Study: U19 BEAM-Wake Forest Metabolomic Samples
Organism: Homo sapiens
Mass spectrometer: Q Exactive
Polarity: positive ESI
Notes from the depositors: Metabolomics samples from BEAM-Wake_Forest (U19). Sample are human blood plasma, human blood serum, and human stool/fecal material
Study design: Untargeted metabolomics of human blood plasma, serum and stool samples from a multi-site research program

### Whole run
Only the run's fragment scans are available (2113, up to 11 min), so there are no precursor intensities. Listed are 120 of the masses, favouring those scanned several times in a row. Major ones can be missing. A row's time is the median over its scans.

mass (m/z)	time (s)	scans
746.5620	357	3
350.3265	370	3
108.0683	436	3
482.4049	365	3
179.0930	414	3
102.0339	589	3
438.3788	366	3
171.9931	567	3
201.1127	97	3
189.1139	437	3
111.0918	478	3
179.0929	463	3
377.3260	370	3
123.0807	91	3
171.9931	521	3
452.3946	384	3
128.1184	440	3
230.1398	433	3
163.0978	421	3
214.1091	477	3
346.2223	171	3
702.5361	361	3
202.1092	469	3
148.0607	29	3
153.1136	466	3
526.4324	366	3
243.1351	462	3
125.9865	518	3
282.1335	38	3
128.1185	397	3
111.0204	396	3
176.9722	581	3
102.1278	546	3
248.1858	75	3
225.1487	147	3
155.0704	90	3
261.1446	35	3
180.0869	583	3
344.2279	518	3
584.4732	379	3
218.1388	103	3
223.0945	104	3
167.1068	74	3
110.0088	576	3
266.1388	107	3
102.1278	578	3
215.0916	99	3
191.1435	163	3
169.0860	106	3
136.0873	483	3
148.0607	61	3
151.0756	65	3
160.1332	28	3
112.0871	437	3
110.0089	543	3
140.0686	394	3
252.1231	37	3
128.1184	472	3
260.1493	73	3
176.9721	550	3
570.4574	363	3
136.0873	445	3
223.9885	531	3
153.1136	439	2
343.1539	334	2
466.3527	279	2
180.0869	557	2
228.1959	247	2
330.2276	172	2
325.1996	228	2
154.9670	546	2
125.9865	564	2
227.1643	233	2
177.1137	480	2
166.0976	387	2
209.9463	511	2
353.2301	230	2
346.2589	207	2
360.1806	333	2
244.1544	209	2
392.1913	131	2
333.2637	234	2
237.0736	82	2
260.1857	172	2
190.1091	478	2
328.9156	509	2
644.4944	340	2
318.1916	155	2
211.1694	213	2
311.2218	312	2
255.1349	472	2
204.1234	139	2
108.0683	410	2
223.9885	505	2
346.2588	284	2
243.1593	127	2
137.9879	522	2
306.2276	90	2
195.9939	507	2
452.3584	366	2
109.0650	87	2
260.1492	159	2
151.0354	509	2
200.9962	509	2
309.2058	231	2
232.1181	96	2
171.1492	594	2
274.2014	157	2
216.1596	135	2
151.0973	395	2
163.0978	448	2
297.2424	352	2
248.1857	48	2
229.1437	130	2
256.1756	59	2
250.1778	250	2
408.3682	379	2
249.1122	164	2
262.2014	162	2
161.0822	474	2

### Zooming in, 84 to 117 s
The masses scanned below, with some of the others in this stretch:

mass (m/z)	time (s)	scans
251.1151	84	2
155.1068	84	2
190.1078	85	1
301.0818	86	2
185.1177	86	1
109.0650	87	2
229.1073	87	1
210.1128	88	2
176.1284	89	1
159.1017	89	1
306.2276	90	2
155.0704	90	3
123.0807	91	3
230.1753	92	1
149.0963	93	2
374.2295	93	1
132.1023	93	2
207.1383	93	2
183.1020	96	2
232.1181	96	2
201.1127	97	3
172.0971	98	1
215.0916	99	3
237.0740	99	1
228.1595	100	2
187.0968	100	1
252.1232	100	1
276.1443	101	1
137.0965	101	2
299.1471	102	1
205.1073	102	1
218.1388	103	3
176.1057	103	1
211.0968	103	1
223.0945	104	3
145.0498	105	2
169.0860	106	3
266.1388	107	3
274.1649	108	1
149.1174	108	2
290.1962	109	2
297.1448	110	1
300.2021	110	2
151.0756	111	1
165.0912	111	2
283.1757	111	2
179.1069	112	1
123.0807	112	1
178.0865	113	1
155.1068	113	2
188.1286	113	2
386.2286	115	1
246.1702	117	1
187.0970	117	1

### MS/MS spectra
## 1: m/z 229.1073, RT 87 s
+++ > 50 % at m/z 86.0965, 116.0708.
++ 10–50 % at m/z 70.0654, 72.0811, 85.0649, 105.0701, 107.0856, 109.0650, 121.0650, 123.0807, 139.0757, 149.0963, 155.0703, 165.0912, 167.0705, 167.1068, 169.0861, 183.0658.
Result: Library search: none. No confident formula. Losses from the precursor: C2H6O to 183.0658, C2H4O2 to 169.0861, CH2O2 + H2O to 165.0912. Low-mass fragments fit 155.0703 C8H11O3+, 149.0963 C10H13O+, 139.0757 C8H11O2+, 123.0807 C8H11O+, 121.0650 C8H9O+, 109.0650 C7H9O+, 107.0856 C8H11+, 105.0701 C8H9+, 86.0965 C5H12N+, 85.0649 C5H9O+, 72.0811 C4H10N+, 70.0654 C4H8N+.

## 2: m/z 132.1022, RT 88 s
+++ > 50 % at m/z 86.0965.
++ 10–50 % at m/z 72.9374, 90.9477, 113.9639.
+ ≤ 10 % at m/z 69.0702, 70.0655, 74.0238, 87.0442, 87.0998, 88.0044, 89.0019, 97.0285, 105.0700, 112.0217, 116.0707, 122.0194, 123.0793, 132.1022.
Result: Likely formula C6H13NO2 ([M+H]+, ion C6H14NO2+).
Fragment ions: m/z 69.0702 C5H9+ loss of CH5NO2; m/z 86.0965 C5H12N+ loss of CH2O2; m/z 132.1022 C6H14NO2+ (precursor)
Ranked candidates for C6H13NO2 [M+H]+: 22% Leucine, CC(C)CC(N)C(=O)O; 12% Isoleucine, CCC(C)C(N)C(=O)O; 5% Norleucine, CCCCC(N)C(=O)O; 61% other

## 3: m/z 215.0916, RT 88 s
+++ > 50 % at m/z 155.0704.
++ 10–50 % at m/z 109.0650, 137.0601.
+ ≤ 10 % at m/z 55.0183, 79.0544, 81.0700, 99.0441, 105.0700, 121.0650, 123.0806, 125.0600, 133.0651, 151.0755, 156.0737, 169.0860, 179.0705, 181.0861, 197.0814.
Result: Composition C10H15O5+; not identified further.
Fragment ions: m/z 81.0700 C6H9+; m/z 109.0650 C7H9O+; m/z 123.0806 C8H11O+ loss of C2H4O4; m/z 125.0600 C7H9O2+ loss of C3H6O3; m/z 133.0651 C9H9O+; m/z 137.0601 C8H9O2+ loss of C2H6O3; m/z 151.0755 C9H11O2+ loss of CH2O2 + H2O; m/z 155.0704 C8H11O3+ loss of C2H4O2; m/z 179.0705 C10H11O3+ loss of 2 H2O; m/z 197.0814 C10H13O4+ loss of H2O

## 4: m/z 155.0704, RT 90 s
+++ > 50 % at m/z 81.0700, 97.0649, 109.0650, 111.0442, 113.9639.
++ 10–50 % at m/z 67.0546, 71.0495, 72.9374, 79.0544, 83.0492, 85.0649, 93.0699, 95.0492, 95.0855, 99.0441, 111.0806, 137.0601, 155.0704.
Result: Composition C8H11O3+; not identified further.
Fragment ions: m/z 67.0546 C5H7+ loss of C3H4O3; m/z 71.0495 C4H7O+ loss of C4H4O2; m/z 79.0544 C6H7+ loss of C2H4O3; m/z 81.0700 C6H9+ loss of C2H2O3; m/z 83.0492 C5H7O+ loss of C3H4O2; m/z 85.0649 C5H9O+ loss of C3H2O2; m/z 93.0699 C7H9+ loss of CH2O3; m/z 95.0492 C6H7O+ loss of C2H4O2; m/z 97.0649 C6H9O+ loss of C2H2O2; m/z 99.0441 C5H7O2+ loss of C3H4O; m/z 109.0650 C7H9O+ loss of CH2O2; m/z 111.0442 C6H7O2+ loss of C2H4O; m/z 111.0806 C7H11O+ loss of CO2; m/z 137.0601 C8H9O2+ loss of H2O; m/z 155.0704 C8H11O3+ (precursor)

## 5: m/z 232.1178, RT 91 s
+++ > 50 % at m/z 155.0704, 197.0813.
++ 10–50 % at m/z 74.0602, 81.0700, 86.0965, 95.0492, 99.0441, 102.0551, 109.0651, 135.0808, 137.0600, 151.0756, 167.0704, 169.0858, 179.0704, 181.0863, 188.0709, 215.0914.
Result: Composition C10H18NO5+; not identified further.
Fragment ions: m/z 81.0700 C6H9+; m/z 95.0492 C6H7O+; m/z 99.0441 C5H7O2+; m/z 109.0651 C7H9O+; m/z 135.0808 C9H11O+; m/z 137.0600 C8H9O2+; m/z 151.0756 C9H11O2+; m/z 155.0704 C8H11O3+ loss of C2H7NO2; m/z 167.0704 C9H11O3+; m/z 169.0858 C9H13O3+ loss of CH5NO2; m/z 179.0704 C10H11O3+ loss of 2 H2O + NH3; m/z 197.0813 C10H13O4+ loss of H2O + NH3; m/z 215.0914 C10H15O5+ loss of NH3

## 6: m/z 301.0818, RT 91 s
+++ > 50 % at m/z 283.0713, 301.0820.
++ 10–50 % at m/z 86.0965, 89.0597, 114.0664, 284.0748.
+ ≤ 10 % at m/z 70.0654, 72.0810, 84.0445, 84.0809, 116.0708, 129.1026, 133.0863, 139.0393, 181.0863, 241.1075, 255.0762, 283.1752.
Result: [M+H]+ of C15H12N2O5; best candidate, uncertain: CN(C)c1ccc2nc3c(C(=O)O)cc(=O)c(O)c-3oc2c1.
Fragment ions: m/z 139.0393 C7H7O3+; m/z 255.0762 C14H11N2O3+ loss of CH2O2; m/z 283.0713 C15H11N2O4+ loss of H2O; m/z 301.0820 C15H13N2O5+ (precursor)
Ranked candidates for C15H12N2O5 [M+H]+: 50% CN(C)c1ccc2nc3c(C(=O)O)cc(=O)c(O)c-3oc2c1; 7% 5-[[4-(carboxymethyl)phenyl]diazenyl]-2-hydroxybenzoic acid, O=C(O)Cc1ccc(N=Nc2ccc(O)c(C(=O)O)c2)cc1; 43% other

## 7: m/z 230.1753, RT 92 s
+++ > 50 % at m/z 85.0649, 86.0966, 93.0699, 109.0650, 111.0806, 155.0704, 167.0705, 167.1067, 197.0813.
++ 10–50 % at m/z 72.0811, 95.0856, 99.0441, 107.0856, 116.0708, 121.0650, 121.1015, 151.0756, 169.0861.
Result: Tentative composition C12H24NO3+.
Fragment ions: m/z 85.0649 C5H9O+; m/z 93.0699 C7H9+; m/z 95.0856 C7H11+; m/z 99.0441 C5H7O2+; m/z 107.0856 C8H11+; m/z 109.0650 C7H9O+; m/z 111.0806 C7H11O+; m/z 121.0650 C8H9O+; m/z 121.1015 C9H13+; m/z 167.1067 C10H15O2+

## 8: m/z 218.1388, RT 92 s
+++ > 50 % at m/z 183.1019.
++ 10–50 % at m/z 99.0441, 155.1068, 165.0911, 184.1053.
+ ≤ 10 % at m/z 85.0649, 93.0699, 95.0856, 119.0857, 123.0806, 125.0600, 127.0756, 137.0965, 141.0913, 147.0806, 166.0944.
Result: Composition C10H20NO4+; not identified further.
Fragment ions: m/z 99.0441 C5H7O2+; m/z 123.0806 C8H11O+; m/z 125.0600 C7H9O2+; m/z 127.0756 C7H11O2+ loss of C3H9NO2; m/z 137.0965 C9H13O+; m/z 141.0913 C8H13O2+ loss of C2H7NO2; m/z 155.1068 C9H15O2+ loss of CH5NO2; m/z 165.0911 C10H13O2+ loss of 2 H2O + NH3; m/z 183.1019 C10H15O3+ loss of H2O + NH3

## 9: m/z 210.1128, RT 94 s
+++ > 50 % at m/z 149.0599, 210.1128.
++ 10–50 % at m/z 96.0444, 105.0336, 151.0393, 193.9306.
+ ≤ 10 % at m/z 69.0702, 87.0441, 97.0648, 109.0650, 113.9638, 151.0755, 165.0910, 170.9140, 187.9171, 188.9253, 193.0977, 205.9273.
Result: Composition C11H16NO3+; not identified further.
Fragment ions: m/z 69.0702 C5H9+; m/z 87.0441 C4H7O2+; m/z 96.0444 C5H6NO+; m/z 97.0648 C6H9O+; m/z 105.0336 C7H5O+; m/z 109.0650 C7H9O+; m/z 149.0599 C9H9O2+ loss of C2H7NO; m/z 151.0393 C8H7O3+ loss of C3H9N; m/z 151.0755 C9H11O2+ loss of C2H5NO; m/z 165.0910 C10H13O2+ loss of CH3NO; m/z 210.1128 C11H16NO3+ (precursor)
Ranked candidates for C11H15NO3 [M+H]+: 11% N,N-bis(2-hydroxyethyl)benzamide, O=C(c1ccccc1)N(CCO)CCO; 89% other

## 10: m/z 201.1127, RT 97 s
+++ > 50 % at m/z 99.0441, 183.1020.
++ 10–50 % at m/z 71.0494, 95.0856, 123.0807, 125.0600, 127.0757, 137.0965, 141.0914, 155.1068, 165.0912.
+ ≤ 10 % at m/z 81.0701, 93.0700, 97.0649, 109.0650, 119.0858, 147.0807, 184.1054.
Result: Likely formula C10H16O4 ([M+H]+, ion C10H17O4+).
Fragment ions: m/z 71.0494 C4H7O+; m/z 81.0701 C6H9+; m/z 93.0700 C7H9+; m/z 95.0856 C7H11+; m/z 97.0649 C6H9O+; m/z 99.0441 C5H7O2+; m/z 109.0650 C7H9O+ loss of C3H8O3; m/z 119.0858 C9H11+; m/z 123.0807 C8H11O+ loss of C2H6O3; m/z 125.0600 C7H9O2+ loss of C3H8O2; m/z 127.0757 C7H11O2+ loss of C3H6O2; m/z 137.0965 C9H13O+ loss of CH2O2 + H2O; m/z 141.0914 C8H13O2+ loss of C2H4O2; m/z 147.0807 C10H11O+ loss of 3 H2O; m/z 155.1068 C9H15O2+ loss of CH2O2; m/z 165.0912 C10H13O2+ loss of 2 H2O; m/z 183.1020 C10H15O3+ loss of H2O
Ranked candidates for C10H16O4 [M+H]+: 31% 6,9-dioxo-decanoic acid, CC(=O)CCC(=O)CCCCC(=O)O; 69% other

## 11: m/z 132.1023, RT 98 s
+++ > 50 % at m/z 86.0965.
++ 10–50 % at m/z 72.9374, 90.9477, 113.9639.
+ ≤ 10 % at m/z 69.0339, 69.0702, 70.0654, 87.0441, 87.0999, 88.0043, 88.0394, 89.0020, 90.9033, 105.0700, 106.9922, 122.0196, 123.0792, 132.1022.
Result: Likely formula C6H13NO2 ([M+H]+, ion C6H14NO2+). Class: Carboxylic acids and derivatives.
Fragment ions: m/z 69.0702 C5H9+ loss of CH5NO2; m/z 70.0654 C4H8N+ loss of C2H6O2; m/z 86.0965 C5H12N+ loss of CH2O2; m/z 132.1022 C6H14NO2+ (precursor)
Ranked candidates for C6H13NO2 [M+H]+: 22% Leucine, CC(C)CC(N)C(=O)O; 12% Isoleucine, CCC(C)C(N)C(=O)O; 5% Norleucine, CCCCC(N)C(=O)O; 61% other

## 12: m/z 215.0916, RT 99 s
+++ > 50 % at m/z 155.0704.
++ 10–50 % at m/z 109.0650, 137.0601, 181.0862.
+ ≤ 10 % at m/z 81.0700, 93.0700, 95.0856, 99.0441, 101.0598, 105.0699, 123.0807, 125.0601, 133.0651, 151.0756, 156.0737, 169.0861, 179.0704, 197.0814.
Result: Composition C10H15O5+; not identified further.
Fragment ions: m/z 81.0700 C6H9+; m/z 93.0700 C7H9+; m/z 99.0441 C5H7O2+; m/z 101.0598 C5H9O2+; m/z 105.0699 C8H9+; m/z 109.0650 C7H9O+; m/z 123.0807 C8H11O+ loss of C2H4O4; m/z 125.0601 C7H9O2+ loss of C3H6O3; m/z 133.0651 C9H9O+; m/z 137.0601 C8H9O2+ loss of C2H6O3; m/z 151.0756 C9H11O2+ loss of CH2O2 + H2O; m/z 155.0704 C8H11O3+ loss of C2H4O2; m/z 169.0861 C9H13O3+ loss of CH2O2; m/z 179.0704 C10H11O3+ loss of 2 H2O; m/z 197.0814 C10H13O4+ loss of H2O

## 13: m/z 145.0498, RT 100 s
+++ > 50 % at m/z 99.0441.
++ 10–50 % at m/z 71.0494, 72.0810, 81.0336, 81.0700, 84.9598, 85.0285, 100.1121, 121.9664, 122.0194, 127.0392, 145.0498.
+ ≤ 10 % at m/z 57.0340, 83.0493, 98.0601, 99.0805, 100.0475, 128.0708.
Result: Composition C6H9O4+; not identified further.
Fragment ions: m/z 57.0340 C3H5O+ loss of C3H4O3; m/z 71.0494 C4H7O+ loss of C2H2O3; m/z 81.0336 C5H5O+ loss of CH2O2 + H2O; m/z 83.0493 C5H7O+ loss of CH2O3; m/z 85.0285 C4H5O2+ loss of C2H4O2; m/z 99.0441 C5H7O2+ loss of CH2O2; m/z 127.0392 C6H7O3+ loss of H2O; m/z 145.0498 C6H9O4+ (precursor)

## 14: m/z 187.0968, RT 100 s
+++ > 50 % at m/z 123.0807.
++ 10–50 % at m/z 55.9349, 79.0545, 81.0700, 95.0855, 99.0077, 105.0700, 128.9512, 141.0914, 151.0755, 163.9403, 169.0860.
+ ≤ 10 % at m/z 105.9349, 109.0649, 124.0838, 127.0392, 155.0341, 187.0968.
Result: Composition C9H15O4+; not identified further.
Fragment ions: m/z 79.0545 C6H7+; m/z 81.0700 C6H9+; m/z 95.0855 C7H11+ loss of C2H4O4; m/z 99.0077 C4H3O3+ loss of C5H12O; m/z 105.0700 C8H9+; m/z 109.0649 C7H9O+ loss of C2H6O3; m/z 123.0807 C8H11O+ loss of CH2O2 + H2O; m/z 127.0392 C6H7O3+ loss of C3H8O; m/z 141.0914 C8H13O2+ loss of CH2O2; m/z 151.0755 C9H11O2+ loss of 2 H2O; m/z 169.0860 C9H13O3+ loss of H2O; m/z 187.0968 C9H15O4+ (precursor)

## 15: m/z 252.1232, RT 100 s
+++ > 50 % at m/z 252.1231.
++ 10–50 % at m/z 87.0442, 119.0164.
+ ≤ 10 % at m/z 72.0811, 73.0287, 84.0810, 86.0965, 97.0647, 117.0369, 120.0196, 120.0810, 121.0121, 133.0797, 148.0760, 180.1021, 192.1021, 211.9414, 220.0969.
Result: Likely formula C13H17NO4 ([M+H]+, ion C13H18NO4+).

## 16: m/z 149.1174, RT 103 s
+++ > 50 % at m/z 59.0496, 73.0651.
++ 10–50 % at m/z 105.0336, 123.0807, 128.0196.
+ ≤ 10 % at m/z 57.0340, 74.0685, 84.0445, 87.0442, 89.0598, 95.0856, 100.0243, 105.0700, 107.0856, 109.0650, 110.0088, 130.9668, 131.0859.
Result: Likely formula C7H16O3 ([M+H]+, ion C7H17O3+).
Fragment ions: m/z 59.0496 C3H7O+ loss of C4H10O2; m/z 73.0651 C4H9O+ loss of C3H8O2

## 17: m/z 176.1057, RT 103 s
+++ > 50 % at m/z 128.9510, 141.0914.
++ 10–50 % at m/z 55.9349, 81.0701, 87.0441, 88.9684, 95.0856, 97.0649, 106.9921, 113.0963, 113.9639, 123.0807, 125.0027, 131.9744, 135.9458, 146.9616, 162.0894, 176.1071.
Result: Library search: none. No confident formula. Low-mass fragments fit 123.0807 C8H11O+, 113.0963 C7H13O+, 97.0649 C6H9O+, 95.0856 C7H11+, 81.0701 C6H9+.

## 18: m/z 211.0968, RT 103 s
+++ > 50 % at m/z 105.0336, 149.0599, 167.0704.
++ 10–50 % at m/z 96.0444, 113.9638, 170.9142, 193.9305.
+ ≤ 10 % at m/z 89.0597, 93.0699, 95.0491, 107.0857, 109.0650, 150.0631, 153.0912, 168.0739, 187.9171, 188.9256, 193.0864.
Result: Likely formula C11H14O4 ([M+H]+, ion C11H15O4+).
Fragment ions: m/z 89.0597 C4H9O2+; m/z 93.0699 C7H9+; m/z 95.0491 C6H7O+; m/z 105.0336 C7H5O+; m/z 107.0857 C8H11+; m/z 109.0650 C7H9O+; m/z 149.0599 C9H9O2+ loss of C2H6O2; m/z 153.0912 C9H13O2+ loss of C2H2O2; m/z 167.0704 C9H11O3+ loss of C2H4O; m/z 193.0864 C11H13O3+ loss of H2O
Ranked candidates for C11H14O4 [M+H]+: 17% 2-(2-Hydroxyethoxy)ethyl benzoate, O=C(OCCOCCO)c1ccccc1; 83% other

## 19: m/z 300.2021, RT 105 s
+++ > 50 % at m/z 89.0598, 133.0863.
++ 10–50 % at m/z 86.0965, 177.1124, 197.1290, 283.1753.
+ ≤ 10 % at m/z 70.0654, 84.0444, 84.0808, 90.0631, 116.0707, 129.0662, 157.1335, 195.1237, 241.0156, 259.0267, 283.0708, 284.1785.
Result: [M+NH4]+ of C12H26O7, probably Hexaethylene glycol, OCCOCCOCCOCCOCCOCCO.
Fragment ions: m/z 89.0598 C4H9O2+ (*CCOCCO); m/z 133.0863 C6H13O3+ (*CCOCCOCCO); m/z 195.1237 C8H19O5+ (*OCCOCCOCCOCCO); m/z 283.1753 C12H27O7+ loss of NH3
Ranked candidates for C12H26O7 [M+NH4]+: 82% Hexaethylene glycol, OCCOCCOCCOCCOCCOCCO; 18% other

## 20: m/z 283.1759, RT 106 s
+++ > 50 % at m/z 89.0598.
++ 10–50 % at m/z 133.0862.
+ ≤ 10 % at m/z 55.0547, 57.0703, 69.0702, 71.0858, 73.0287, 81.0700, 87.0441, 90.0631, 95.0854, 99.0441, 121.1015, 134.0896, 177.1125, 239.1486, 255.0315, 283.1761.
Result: Comes out with scan 19, and together they fit one molecule, C12H26O7, as [M+NH4]+ there and [M+H]+ here. Tentative: Hexaethylene glycol (C12H26O7, [M+H]+), OCCOCCOCCOCCOCCOCCO, or a close isomer.
Fragment ions: m/z 87.0441 C4H7O2+; m/z 89.0598 C4H9O2+; m/z 133.0862 C6H13O3+; m/z 177.1125 C8H17O4+; m/z 239.1486 C10H23O6+ loss of C2H4O; m/z 283.1761 C12H27O7+ (precursor)

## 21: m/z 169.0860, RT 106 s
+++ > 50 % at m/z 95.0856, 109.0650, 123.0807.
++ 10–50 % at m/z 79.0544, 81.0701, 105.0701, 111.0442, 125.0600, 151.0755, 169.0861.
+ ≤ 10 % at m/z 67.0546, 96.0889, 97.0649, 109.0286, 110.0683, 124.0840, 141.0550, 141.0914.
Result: Composition C9H13O3+; not identified further.
Fragment ions: m/z 67.0546 C5H7+; m/z 79.0544 C6H7+ loss of C3H6O3; m/z 81.0701 C6H9+ loss of C3H4O3; m/z 95.0856 C7H11+ loss of C2H2O3; m/z 97.0649 C6H9O+ loss of C3H4O2; m/z 105.0701 C8H9+ loss of CH2O2 + H2O; m/z 109.0286 C6H5O2+ loss of C3H8O; m/z 109.0650 C7H9O+ loss of C2H4O2; m/z 111.0442 C6H7O2+ loss of C3H6O; m/z 123.0807 C8H11O+ loss of CH2O2; m/z 125.0600 C7H9O2+ loss of C2H4O; m/z 141.0550 C7H9O3+ loss of C2H4; m/z 141.0914 C8H13O2+ loss of CO; m/z 151.0755 C9H11O2+ loss of H2O; m/z 169.0861 C9H13O3+ (precursor)

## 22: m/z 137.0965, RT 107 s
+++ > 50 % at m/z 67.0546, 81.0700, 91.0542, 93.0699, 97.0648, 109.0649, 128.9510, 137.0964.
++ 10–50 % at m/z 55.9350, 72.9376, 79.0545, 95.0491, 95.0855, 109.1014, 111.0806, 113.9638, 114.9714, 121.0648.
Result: Composition C9H13O+; not identified further. Possibly formed in the source.
Fragment ions: m/z 67.0546 C5H7+ loss of C4H6O; m/z 79.0545 C6H7+ loss of C3H6O; m/z 81.0700 C6H9+ loss of C3H4O; m/z 91.0542 C7H7+ loss of C2H6O; m/z 93.0699 C7H9+ loss of C2H4O; m/z 95.0491 C6H7O+ loss of C3H6; m/z 95.0855 C7H11+ loss of C2H2O; m/z 97.0648 C6H9O+ loss of C3H4; m/z 109.0649 C7H9O+ loss of C2H4; m/z 109.1014 C8H13+ loss of CO; m/z 111.0806 C7H11O+ loss of C2H2; m/z 121.0648 C8H9O+ loss of CH4; m/z 137.0964 C9H13O+ (precursor)

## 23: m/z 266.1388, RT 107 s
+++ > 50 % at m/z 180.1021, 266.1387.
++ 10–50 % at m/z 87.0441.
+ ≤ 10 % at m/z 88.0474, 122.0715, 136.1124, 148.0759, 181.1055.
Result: Composition C14H20NO4+; not identified further.
Fragment ions: m/z 87.0441 C4H7O2+; m/z 148.0759 C9H10NO+; m/z 180.1021 C10H14NO2+ loss of C4H6O2; m/z 266.1387 C14H20NO4+ (precursor)

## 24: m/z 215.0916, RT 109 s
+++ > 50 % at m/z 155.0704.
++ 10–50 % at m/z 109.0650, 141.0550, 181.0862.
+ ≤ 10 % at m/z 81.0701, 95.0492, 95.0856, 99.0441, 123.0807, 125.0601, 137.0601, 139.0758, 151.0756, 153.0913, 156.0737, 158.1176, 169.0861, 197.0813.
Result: Likely formula C10H14O5 ([M+H]+, ion C10H15O5+).
Fragment ions: m/z 81.0701 C6H9+; m/z 95.0492 C6H7O+; m/z 95.0856 C7H11+; m/z 99.0441 C5H7O2+; m/z 109.0650 C7H9O+; m/z 123.0807 C8H11O+ loss of C2H4O4; m/z 125.0601 C7H9O2+ loss of C3H6O3; m/z 137.0601 C8H9O2+ loss of C2H6O3; m/z 139.0758 C8H11O2+ loss of C2H4O3; m/z 141.0550 C7H9O3+ loss of C3H6O2; m/z 151.0756 C9H11O2+ loss of CH2O2 + H2O; m/z 153.0913 C9H13O2+ loss of CH2O3; m/z 155.0704 C8H11O3+ loss of C2H4O2; m/z 169.0861 C9H13O3+ loss of CH2O2; m/z 197.0813 C10H13O4+ loss of H2O

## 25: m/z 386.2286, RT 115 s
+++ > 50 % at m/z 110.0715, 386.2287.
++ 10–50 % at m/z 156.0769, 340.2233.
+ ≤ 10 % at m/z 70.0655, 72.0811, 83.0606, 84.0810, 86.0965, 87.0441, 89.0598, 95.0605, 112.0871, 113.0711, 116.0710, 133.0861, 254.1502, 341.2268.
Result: Tentative composition C18H32N3O6+.
Fragment ions: m/z 70.0655 C4H8N+; m/z 72.0811 C4H10N+; m/z 83.0606 C4H7N2+; m/z 84.0810 C5H10N+; m/z 86.0965 C5H12N+; m/z 87.0441 C4H7O2+; m/z 89.0598 C4H9O2+; m/z 95.0605 C5H7N2+; m/z 110.0715 C5H8N3+; m/z 112.0871 C5H10N3+; m/z 113.0711 C5H9N2O+; m/z 116.0710 C5H10NO2+; m/z 133.0861 C6H13O3+; m/z 156.0769 C6H10N3O2+; m/z 254.1502 C12H20N3O3+; m/z 340.2233 C17H30N3O4+ loss of CH2O2; m/z 386.2287 C18H32N3O6+ (precursor)

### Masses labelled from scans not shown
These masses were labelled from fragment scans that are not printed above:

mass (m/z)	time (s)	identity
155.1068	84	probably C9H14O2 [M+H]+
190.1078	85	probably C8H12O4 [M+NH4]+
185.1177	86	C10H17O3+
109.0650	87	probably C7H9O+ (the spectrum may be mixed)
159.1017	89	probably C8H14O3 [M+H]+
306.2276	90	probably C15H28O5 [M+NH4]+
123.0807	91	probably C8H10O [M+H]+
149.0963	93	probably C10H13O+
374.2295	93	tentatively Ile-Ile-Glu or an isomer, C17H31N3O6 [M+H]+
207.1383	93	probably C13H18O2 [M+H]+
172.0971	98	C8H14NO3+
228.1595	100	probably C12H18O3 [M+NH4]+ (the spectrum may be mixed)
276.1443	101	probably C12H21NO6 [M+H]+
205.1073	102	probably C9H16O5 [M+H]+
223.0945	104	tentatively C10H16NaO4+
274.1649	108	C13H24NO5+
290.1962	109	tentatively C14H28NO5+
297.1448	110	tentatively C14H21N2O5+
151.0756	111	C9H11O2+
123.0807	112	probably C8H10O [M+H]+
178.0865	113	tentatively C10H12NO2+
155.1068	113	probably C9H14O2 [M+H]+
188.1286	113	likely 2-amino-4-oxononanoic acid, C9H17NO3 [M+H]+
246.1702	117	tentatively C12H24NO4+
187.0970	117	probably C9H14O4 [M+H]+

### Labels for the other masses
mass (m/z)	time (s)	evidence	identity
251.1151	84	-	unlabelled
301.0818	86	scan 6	tentatively CN(C)c1ccc2nc3c(C(=O)O)cc(=O)c(O)c-3oc2c1, C15H12N2O5 [M+H]+
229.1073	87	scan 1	unlabelled
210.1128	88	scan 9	C11H16NO3+
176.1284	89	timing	probably [M+NH4]+ of the molecule that gives 159.1017 (C8H14O3)
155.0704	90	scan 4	C8H11O3+
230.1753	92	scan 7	tentatively C12H24NO3+
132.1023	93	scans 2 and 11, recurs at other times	probably C6H13NO2 [M+H]+ (perhaps background, or a peak's tail)
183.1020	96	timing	probably [M+H-H2O]+ of the molecule that gives 201.1127 (C10H16O4)
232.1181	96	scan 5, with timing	probably [M+NH4]+ of the molecule that gives 215.0916 (C10H14O5)
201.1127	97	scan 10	probably C10H16O4 [M+H]+
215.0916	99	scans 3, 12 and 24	probably C10H14O5 [M+H]+
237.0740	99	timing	probably [M+Na]+ of the molecule that gives 215.0916 (C10H14O5)
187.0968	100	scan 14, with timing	probably [M+H-H2O]+ of the molecule that gives 205.1073 (C9H16O5)
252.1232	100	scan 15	probably C13H17NO4 [M+H]+
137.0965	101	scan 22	C9H13O+
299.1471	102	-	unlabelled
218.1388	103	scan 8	C10H20NO4+
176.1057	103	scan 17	unlabelled
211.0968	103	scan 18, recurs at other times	probably C11H14O4 [M+H]+ (perhaps background, or a peak's tail)
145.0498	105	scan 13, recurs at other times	C6H9O4+ (perhaps background, or a peak's tail)
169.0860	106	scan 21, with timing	probably [M+H-2H2O]+ of the molecule that gives 205.1073 (C9H16O5)
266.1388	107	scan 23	C14H20NO4+
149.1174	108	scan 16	probably C7H16O3 [M+H]+
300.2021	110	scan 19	likely Hexaethylene glycol, C12H26O7 [M+NH4]+, usually a lab contaminant
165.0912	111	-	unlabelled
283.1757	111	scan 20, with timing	probably [M+H]+ of the molecule that gives 300.2021 (likely Hexaethylene glycol), usually a lab contaminant
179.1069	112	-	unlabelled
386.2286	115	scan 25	tentatively C18H32N3O6+

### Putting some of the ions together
- At 89 s, 2 masses probably come from one molecule, C8H14O3: 159.1017 [M+H]+ and 176.1284 [M+NH4]+.
- At 97 s, 2 masses probably come from one molecule, C10H16O4: 201.1127 [M+H]+ and 183.1020 [M+H-H2O]+.
- At 99 s, 3 masses probably come from one molecule, C10H14O5: 215.0916 [M+H]+, 237.0740 [M+Na]+ and 232.1181 [M+NH4]+.
- At 102 s, 3 masses probably come from one molecule, C9H16O5: 205.1073 [M+H]+, 187.0968 [M+H-H2O]+ and 169.0860 [M+H-2H2O]+.
- At 110 s, 2 masses probably come from one molecule, likely Hexaethylene glycol (C12H26O7), usually a lab contaminant: 300.2021 [M+NH4]+ and 283.1757 [M+H]+.